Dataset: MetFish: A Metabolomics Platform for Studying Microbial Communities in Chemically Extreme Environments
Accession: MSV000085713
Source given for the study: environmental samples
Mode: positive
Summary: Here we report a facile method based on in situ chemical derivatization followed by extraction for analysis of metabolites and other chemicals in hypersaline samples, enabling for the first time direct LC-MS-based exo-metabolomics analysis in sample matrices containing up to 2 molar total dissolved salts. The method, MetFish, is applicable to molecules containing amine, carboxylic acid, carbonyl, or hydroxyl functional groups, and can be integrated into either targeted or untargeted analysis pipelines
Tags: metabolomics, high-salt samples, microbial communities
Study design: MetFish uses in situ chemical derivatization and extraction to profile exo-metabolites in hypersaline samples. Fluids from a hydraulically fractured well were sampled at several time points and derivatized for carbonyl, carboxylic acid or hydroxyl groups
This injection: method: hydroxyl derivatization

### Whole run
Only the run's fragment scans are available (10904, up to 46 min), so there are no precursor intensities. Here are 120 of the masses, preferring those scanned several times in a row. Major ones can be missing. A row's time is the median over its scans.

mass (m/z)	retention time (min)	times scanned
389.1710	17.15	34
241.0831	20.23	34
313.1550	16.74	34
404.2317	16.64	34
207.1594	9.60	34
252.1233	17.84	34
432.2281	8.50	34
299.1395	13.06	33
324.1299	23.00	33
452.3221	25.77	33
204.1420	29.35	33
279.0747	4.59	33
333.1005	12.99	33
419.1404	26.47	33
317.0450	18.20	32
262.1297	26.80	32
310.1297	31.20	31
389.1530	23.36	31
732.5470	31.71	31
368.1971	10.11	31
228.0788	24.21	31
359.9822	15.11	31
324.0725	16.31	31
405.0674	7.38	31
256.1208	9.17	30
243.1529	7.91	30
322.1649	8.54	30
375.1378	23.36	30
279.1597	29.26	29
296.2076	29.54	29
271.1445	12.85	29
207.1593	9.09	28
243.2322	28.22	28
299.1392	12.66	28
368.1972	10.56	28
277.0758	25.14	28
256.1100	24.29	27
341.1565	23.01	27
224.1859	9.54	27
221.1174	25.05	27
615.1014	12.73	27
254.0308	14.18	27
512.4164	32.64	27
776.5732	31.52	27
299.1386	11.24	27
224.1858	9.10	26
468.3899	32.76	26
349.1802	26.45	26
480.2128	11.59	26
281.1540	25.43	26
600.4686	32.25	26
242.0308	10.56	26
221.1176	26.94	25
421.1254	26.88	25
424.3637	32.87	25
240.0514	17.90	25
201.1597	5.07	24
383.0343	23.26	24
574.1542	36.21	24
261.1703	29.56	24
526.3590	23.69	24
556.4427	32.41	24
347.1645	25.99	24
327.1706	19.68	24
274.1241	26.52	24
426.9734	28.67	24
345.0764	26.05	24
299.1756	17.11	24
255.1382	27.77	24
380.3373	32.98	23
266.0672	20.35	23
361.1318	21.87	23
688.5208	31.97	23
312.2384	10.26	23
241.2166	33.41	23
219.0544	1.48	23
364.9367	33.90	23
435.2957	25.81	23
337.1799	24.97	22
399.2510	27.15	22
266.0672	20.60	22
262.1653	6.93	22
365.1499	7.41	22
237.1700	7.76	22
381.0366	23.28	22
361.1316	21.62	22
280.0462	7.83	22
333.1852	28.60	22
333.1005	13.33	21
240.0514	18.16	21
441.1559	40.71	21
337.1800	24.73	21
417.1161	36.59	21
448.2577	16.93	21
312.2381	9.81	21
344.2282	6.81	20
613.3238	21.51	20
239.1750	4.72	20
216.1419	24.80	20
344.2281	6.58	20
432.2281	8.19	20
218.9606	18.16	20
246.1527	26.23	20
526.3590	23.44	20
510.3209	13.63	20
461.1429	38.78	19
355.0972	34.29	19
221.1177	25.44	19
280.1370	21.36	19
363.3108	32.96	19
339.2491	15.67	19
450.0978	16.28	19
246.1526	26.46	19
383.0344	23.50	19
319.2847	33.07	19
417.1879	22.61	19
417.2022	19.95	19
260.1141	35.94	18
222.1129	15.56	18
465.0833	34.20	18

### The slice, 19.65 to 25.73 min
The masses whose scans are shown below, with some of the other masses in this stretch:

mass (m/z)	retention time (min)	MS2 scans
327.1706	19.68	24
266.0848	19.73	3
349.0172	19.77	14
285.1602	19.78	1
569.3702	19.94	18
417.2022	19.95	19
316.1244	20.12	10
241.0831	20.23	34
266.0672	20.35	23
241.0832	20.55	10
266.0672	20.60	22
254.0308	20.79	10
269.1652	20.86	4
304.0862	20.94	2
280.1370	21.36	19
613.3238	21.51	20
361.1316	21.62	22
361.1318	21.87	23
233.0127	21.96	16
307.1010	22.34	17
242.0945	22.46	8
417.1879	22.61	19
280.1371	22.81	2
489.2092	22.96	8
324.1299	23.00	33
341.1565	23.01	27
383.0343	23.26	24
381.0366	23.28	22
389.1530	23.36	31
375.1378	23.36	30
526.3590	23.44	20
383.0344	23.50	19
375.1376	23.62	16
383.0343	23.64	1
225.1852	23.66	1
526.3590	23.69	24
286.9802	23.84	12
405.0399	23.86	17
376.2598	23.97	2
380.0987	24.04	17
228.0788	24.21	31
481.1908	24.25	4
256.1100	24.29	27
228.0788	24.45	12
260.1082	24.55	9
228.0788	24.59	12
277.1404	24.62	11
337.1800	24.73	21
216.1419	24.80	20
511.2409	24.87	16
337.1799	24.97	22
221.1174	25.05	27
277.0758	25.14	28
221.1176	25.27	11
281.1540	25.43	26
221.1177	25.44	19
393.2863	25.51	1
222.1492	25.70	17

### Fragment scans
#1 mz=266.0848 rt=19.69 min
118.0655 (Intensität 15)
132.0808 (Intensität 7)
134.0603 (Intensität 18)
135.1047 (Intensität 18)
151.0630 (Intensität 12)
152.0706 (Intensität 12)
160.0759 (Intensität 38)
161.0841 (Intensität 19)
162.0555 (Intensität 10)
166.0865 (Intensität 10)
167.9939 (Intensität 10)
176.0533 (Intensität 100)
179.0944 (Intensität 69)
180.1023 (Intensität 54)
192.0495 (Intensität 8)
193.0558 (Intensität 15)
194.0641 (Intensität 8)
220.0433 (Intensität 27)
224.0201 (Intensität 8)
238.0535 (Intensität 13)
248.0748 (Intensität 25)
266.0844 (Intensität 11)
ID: C13H16NO3S+; most likely C13H15NO3S as [M+H]+. No structure assigned.
Peak formulas, by exact mass: 266.0844 C13H16NO3S+ (precursor); 248.0748 C13H14NO2S+ (H2O lost); 220.0433 C11H10NO2S+ (C2H6O lost); 194.0641 C10H12NOS+ (C3H4O2 lost); 193.0558 C10H11NOS+•; 192.0495 C10H10NOS+ (C3H6O2 lost); 180.1023 C10H14NO2+ (C3H2OS lost); 179.0944 C10H13NO2+•; 176.0533 C10H10NS+ (C3H6O3 lost); 166.0865 C9H12NO2+ (C4H4OS lost); 162.0555 C9H8NO2+; 161.0841 C10H11NO+•; 160.0759 C10H10NO+; 152.0706 C8H10NO2+; 151.0630 C8H9NO2+•; 135.1047 C9H13N+•; 134.0603 C8H8NO+; 132.0808 C9H10N+; 118.0655 C8H8N+

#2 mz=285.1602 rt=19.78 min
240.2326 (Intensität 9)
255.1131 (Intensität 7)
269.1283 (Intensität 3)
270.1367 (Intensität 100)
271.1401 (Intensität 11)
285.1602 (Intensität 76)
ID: C17H21N2O2+; most likely C17H20N2O2 as [M+H]+. No structure assigned. A better scan would help confirm this.
Peak formulas, by exact mass: 285.1602 C17H21N2O2+ (precursor); 270.1367 C16H18N2O2+•

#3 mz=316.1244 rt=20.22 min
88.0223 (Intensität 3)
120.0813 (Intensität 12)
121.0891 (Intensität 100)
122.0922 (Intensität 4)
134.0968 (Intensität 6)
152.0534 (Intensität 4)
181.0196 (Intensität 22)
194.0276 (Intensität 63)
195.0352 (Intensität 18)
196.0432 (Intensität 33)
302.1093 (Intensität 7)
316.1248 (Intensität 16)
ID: No formula scored well. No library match.

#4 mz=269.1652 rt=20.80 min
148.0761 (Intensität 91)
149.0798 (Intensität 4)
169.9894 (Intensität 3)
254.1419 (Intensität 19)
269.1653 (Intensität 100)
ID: Likely Michler`s ketone, CN(C)c1ccc(C(=O)c2ccc(N(C)C)cc2)cc1 or a close isomer (C17H20N2O, [M+H]+).
Peak formulas, by exact mass: 269.1653 C17H21N2O+ (precursor); 254.1419 C16H18N2O+•; 148.0761 C9H10NO+
Structure candidates for C17H20N2O [M+H]+, most likely first: Michler`s ketone, CN(C)c1ccc(C(=O)c2ccc(N(C)C)cc2)cc1, p=0.48; something else, p=0.52

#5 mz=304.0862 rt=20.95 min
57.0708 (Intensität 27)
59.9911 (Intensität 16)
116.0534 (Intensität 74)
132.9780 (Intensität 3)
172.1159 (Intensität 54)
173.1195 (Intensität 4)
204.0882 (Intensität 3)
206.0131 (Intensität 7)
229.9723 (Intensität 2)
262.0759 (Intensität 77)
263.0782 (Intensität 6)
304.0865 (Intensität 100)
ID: Losses from the precursor: C2H2O to 262.0759. Ranked ion formulas (unconfirmed): C12H18NO6S+ 0.21. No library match.

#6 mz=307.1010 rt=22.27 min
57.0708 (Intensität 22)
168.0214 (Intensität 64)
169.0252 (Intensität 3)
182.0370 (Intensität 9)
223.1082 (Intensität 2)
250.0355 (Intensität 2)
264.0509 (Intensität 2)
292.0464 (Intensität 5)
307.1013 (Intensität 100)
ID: C16H17ClFN2O+; most likely C16H16ClFN2O as [M+H]+. No structure assigned.
Peak formulas, by exact mass: 307.1013 C16H17ClFN2O+ (precursor); 182.0370 C9H9ClNO+; 168.0214 C8H7ClNO+; 57.0708 C4H9+

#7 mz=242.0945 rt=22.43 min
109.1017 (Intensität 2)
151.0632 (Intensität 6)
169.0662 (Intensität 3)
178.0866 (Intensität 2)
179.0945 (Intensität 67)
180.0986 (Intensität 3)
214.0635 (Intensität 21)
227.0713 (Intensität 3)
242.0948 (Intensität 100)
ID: [M+H]+ of C12H16ClNO2; a weak lead is ethyl 4-[2-chloroethyl(methyl)amino]benzoate, CCOC(=O)c1ccc(N(C)CCCl)cc1 or something close to it.
Peak formulas, by exact mass: 242.0948 C12H17ClNO2+ (precursor); 214.0635 C10H13ClNO2+ (C2H4 lost); 179.0945 C10H13NO2+•
Structure candidates for C12H16ClNO2 [M+H]+, most likely first: ethyl 4-[2-chloroethyl(methyl)amino]benzoate, CCOC(=O)c1ccc(N(C)CCCl)cc1, p=0.39; something else, p=0.61

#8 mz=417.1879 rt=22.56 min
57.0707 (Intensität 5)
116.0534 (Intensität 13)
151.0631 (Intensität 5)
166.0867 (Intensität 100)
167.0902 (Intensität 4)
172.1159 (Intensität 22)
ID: Ranked ion formulas (unconfirmed): C19H33N2O4S2+ 0.44. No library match.

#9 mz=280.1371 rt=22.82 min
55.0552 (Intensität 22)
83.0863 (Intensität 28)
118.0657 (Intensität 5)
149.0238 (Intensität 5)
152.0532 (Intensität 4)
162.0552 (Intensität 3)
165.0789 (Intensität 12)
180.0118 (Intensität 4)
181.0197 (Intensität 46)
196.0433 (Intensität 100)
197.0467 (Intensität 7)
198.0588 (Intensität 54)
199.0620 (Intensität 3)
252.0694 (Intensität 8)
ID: Ranked ion formulas (unconfirmed): C15H22NO2S+ 0.79. If right, neutral C15H21NO2S, [M+H]+. Under C15H22NO2S+: fragments: 198.0588 C9H12NO2S+, 196.0433 C9H10NO2S+, 180.0118 C8H6NO2S+, 118.0657 C8H8N+, 83.0863 C6H11+, 55.0552 C4H7+. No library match.

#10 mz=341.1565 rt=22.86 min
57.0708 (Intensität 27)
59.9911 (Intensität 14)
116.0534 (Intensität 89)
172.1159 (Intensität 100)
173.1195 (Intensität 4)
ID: Ranked ion formulas (unconfirmed): C16H26ClN4S+ 0.10. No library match.

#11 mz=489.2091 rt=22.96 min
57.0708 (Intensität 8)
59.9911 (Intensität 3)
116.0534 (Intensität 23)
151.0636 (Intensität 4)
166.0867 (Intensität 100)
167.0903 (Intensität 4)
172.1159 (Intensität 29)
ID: Ranked ion formulas (unconfirmed): C22H37N2O6S2+ 0.12. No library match.

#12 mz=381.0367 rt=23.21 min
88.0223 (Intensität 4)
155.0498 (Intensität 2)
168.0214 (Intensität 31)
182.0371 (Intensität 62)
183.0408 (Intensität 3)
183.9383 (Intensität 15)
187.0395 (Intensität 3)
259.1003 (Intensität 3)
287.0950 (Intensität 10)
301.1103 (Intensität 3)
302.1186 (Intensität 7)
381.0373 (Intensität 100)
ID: Tentative composition C17H19BrClN2O+.
Peak formulas, by exact mass: 381.0373 C17H19BrClN2O+ (precursor); 259.1003 C15H16ClN2+; 182.0371 C9H9ClNO+; 168.0214 C8H7ClNO+

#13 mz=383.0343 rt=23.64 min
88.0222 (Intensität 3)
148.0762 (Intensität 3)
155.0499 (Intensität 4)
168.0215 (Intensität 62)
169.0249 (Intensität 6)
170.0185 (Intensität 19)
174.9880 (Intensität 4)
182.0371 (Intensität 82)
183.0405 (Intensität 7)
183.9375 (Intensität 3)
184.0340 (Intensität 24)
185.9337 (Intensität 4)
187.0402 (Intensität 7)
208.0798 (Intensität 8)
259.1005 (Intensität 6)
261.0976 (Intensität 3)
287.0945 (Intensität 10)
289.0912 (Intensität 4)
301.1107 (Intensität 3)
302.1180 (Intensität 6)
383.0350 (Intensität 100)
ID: Ranked ion formulas (unconfirmed): C13H16N2NaO6S2+ 0.11. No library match.

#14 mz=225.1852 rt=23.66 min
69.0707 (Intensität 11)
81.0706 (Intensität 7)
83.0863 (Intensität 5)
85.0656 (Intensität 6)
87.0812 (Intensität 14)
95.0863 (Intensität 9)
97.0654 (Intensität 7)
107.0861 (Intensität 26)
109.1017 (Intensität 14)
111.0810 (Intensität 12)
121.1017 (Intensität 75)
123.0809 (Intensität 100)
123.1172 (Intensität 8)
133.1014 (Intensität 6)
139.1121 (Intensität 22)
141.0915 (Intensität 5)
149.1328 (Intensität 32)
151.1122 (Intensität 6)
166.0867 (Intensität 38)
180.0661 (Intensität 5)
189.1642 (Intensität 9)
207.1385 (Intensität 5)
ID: C14H25O2+; most likely C14H24O2 as [M+H]+. No structure assigned.
Peak formulas, by exact mass: 189.1642 C14H21+ (2 H2O lost); 151.1122 C10H15O+ (C4H10O lost); 149.1328 C11H17+ (C3H8O2 lost); 141.0915 C8H13O2+ (C6H12 lost); 139.1121 C9H15O+ (C5H10O lost); 123.1172 C9H15+; 123.0809 C8H11O+; 121.1017 C9H13+; 111.0810 C7H11O+; 109.1017 C8H13+; 107.0861 C8H11+; 97.0654 C6H9O+; 95.0863 C7H11+; 87.0812 C5H11O+; 85.0656 C5H9O+; 83.0863 C6H11+; 81.0706 C6H9+; 69.0707 C5H9+

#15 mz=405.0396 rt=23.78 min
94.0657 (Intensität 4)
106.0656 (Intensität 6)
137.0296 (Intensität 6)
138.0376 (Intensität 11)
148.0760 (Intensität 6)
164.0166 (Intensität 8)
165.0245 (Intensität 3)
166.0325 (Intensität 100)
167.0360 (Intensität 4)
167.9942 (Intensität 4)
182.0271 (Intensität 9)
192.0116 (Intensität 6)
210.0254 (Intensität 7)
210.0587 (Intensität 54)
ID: C18H17N2O3S3+; most likely C18H16N2O3S3 as [M+H]+. No structure assigned.
Peak formulas, by exact mass: 210.0587 C10H12NO2S+; 192.0116 C9H6NO2S+; 182.0271 C8H8NO2S+; 166.0325 C8H8NOS+; 164.0166 C8H6NOS+; 148.0760 C9H10NO+; 138.0376 C7H8NS+; 106.0656 C7H8N+

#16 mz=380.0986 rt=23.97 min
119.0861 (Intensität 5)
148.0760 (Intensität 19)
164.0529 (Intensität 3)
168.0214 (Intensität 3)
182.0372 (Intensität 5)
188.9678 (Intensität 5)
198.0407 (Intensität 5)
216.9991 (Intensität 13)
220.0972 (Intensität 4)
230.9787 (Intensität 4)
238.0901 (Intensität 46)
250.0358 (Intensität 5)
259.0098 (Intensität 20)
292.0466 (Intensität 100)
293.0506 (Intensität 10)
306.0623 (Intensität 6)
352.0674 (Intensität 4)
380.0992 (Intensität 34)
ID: Low-mass fragments fit 148.0760 C9H10NO+, 119.0861 C9H11+. No formula scored well. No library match.

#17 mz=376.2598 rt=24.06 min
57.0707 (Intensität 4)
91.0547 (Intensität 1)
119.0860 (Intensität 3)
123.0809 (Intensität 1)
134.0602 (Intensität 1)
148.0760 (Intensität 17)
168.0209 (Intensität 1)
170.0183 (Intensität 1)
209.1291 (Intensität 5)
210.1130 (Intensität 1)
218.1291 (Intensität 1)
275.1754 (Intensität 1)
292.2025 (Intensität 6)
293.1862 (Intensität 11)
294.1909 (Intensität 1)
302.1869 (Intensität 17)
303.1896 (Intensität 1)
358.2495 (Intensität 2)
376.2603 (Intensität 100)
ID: [M+H]+ of C21H33N3O3, probably CC(C)(C)C(=O)Nc1cc(NC(=O)C(C)(C)C)cc(NC(=O)C(C)(C)C)c1.

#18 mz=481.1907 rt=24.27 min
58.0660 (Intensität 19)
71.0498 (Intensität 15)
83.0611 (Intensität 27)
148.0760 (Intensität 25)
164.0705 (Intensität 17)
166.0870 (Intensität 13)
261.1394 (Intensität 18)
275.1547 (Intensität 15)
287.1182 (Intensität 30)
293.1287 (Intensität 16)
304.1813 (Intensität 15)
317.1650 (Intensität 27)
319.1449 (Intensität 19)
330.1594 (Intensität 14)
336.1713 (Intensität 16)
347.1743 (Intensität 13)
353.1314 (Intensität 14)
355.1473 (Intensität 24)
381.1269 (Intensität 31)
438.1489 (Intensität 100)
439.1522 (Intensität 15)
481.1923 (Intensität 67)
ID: Likely metal adduct ion.

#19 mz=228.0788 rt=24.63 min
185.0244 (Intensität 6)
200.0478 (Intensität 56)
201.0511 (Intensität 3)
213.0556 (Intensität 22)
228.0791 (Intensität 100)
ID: C11H15ClNO2+; most likely C11H14ClNO2 as [M+H]+. No structure assigned.
Peak formulas, by exact mass: 228.0791 C11H15ClNO2+ (precursor); 213.0556 C10H12ClNO2+•; 200.0478 C9H11ClNO2+ (C2H4 lost); 185.0244 C8H8ClNO2+•
Structure candidates for C11H14ClNO2 [M+H]+, most likely first: ethyl 3-chloro-4-(dimethylamino)benzoate, CCOC(=O)c1ccc(N(C)C)c(Cl)c1, p=0.12; ethyl 3-chloro-5-(dimethylamino)benzoate, CCOC(=O)c1cc(Cl)cc(N(C)C)c1, p=0.08; ethyl 2-chloro-4-(dimethylamino)benzoate, CCOC(=O)c1ccc(N(C)C)cc1Cl, p=0.03; something else, p=0.77

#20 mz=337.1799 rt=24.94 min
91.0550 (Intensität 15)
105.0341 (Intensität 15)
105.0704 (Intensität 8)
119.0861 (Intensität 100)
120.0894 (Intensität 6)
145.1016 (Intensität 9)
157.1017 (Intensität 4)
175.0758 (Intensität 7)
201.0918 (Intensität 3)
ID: Tentative composition C22H25O3+.
Peak formulas, by exact mass: 175.0758 C11H11O2+; 157.1017 C12H13+; 145.1016 C11H13+; 119.0861 C9H11+; 105.0704 C8H9+; 105.0341 C7H5O+; 91.0550 C7H7+

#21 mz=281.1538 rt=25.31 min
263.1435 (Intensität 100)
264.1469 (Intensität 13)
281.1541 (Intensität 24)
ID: C19H21O2+; most likely C19H20O2 as [M+H]+. No structure assigned.
Peak formulas, by exact mass: 281.1541 C19H21O2+ (precursor); 263.1435 C19H19O+ (H2O lost)

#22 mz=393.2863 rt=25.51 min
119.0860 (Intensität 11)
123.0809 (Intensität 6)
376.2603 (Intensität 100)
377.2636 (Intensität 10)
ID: Tentative composition C21H37N4O3+.
Peak formulas, by exact mass: 376.2603 C21H34N3O3+ (NH3 lost); 123.0809 C8H11O+; 119.0860 C9H11+

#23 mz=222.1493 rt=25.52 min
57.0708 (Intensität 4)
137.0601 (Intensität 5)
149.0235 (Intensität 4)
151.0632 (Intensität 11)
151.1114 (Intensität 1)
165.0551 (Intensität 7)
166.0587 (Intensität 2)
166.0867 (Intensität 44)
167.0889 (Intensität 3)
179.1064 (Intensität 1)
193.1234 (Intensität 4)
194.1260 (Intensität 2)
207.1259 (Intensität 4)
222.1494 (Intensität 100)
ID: The ion is C13H20NO2+.
Peak formulas, by exact mass: 222.1494 C13H20NO2+ (precursor); 207.1259 C12H17NO2+•; 193.1234 C12H17O2+ (CH3N lost); 166.0867 C9H12NO2+ (C4H8 lost); 151.0632 C8H9NO2+•; 137.0601 C8H9O2+ (C5H11N lost); 57.0708 C4H9+

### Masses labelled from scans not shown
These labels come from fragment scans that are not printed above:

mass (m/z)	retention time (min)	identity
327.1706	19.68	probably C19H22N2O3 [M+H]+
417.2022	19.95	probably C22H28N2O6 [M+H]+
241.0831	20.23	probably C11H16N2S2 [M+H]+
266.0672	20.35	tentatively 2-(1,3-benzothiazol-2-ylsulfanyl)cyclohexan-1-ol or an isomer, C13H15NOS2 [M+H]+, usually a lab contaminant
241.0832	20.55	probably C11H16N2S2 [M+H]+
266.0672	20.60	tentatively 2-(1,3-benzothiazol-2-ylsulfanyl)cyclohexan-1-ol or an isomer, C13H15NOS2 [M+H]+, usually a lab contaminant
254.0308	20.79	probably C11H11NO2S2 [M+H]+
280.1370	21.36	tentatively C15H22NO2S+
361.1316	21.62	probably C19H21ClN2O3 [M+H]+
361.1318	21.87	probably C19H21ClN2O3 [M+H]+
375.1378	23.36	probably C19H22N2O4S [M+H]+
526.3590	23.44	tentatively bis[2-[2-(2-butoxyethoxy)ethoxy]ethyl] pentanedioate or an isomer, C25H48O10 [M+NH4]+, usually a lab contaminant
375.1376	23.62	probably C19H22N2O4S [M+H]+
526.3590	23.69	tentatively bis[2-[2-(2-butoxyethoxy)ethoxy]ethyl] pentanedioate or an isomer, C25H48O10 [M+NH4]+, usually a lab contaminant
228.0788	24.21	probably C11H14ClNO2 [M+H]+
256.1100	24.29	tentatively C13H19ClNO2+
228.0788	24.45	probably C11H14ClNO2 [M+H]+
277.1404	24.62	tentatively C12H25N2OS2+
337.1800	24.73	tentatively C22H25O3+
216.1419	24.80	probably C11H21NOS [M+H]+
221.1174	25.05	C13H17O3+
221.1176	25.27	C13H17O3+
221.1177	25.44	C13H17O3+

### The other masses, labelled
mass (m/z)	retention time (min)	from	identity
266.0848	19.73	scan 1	probably C13H15NO3S [M+H]+
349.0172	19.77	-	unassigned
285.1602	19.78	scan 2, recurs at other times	probably C17H20N2O2 [M+H]+ (perhaps background, or a peak's tail)
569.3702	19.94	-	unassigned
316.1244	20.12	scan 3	unassigned
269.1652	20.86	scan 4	likely Michler`s ketone or an isomer, C17H20N2O [M+H]+, usually a lab contaminant
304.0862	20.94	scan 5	unassigned
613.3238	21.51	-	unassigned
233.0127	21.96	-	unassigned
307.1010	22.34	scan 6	probably C16H16ClFN2O [M+H]+
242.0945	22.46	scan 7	tentatively ethyl 4-[2-chloroethyl(methyl)amino]benzoate or an isomer, C12H16ClNO2 [M+H]+
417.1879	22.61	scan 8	unassigned
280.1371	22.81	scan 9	unassigned
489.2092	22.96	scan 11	unassigned
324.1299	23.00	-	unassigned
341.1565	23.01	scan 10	unassigned
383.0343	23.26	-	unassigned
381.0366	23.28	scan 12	tentatively C17H19BrClN2O+
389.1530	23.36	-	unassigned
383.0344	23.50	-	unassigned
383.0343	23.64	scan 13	unassigned
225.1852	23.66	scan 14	probably C14H24O2 [M+H]+
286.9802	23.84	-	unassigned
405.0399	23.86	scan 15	probably C18H16N2O3S3 [M+H]+
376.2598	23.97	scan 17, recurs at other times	likely CC(C)(C)C(=O)Nc1cc(NC(=O)C(C)(C)C)cc(NC(=O)C(C)(C)C)c1, C21H33N3O3 [M+H]+, usually a lab contaminant (perhaps background, or a peak's tail)
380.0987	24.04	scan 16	unassigned
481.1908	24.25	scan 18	probably a metal adduct ion
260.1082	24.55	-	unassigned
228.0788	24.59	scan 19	probably C11H14ClNO2 [M+H]+
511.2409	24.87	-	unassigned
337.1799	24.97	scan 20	tentatively C22H25O3+
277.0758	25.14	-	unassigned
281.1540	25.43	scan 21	probably C19H20O2 [M+H]+
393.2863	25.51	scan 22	tentatively C21H37N4O3+
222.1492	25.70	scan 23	C13H20NO2+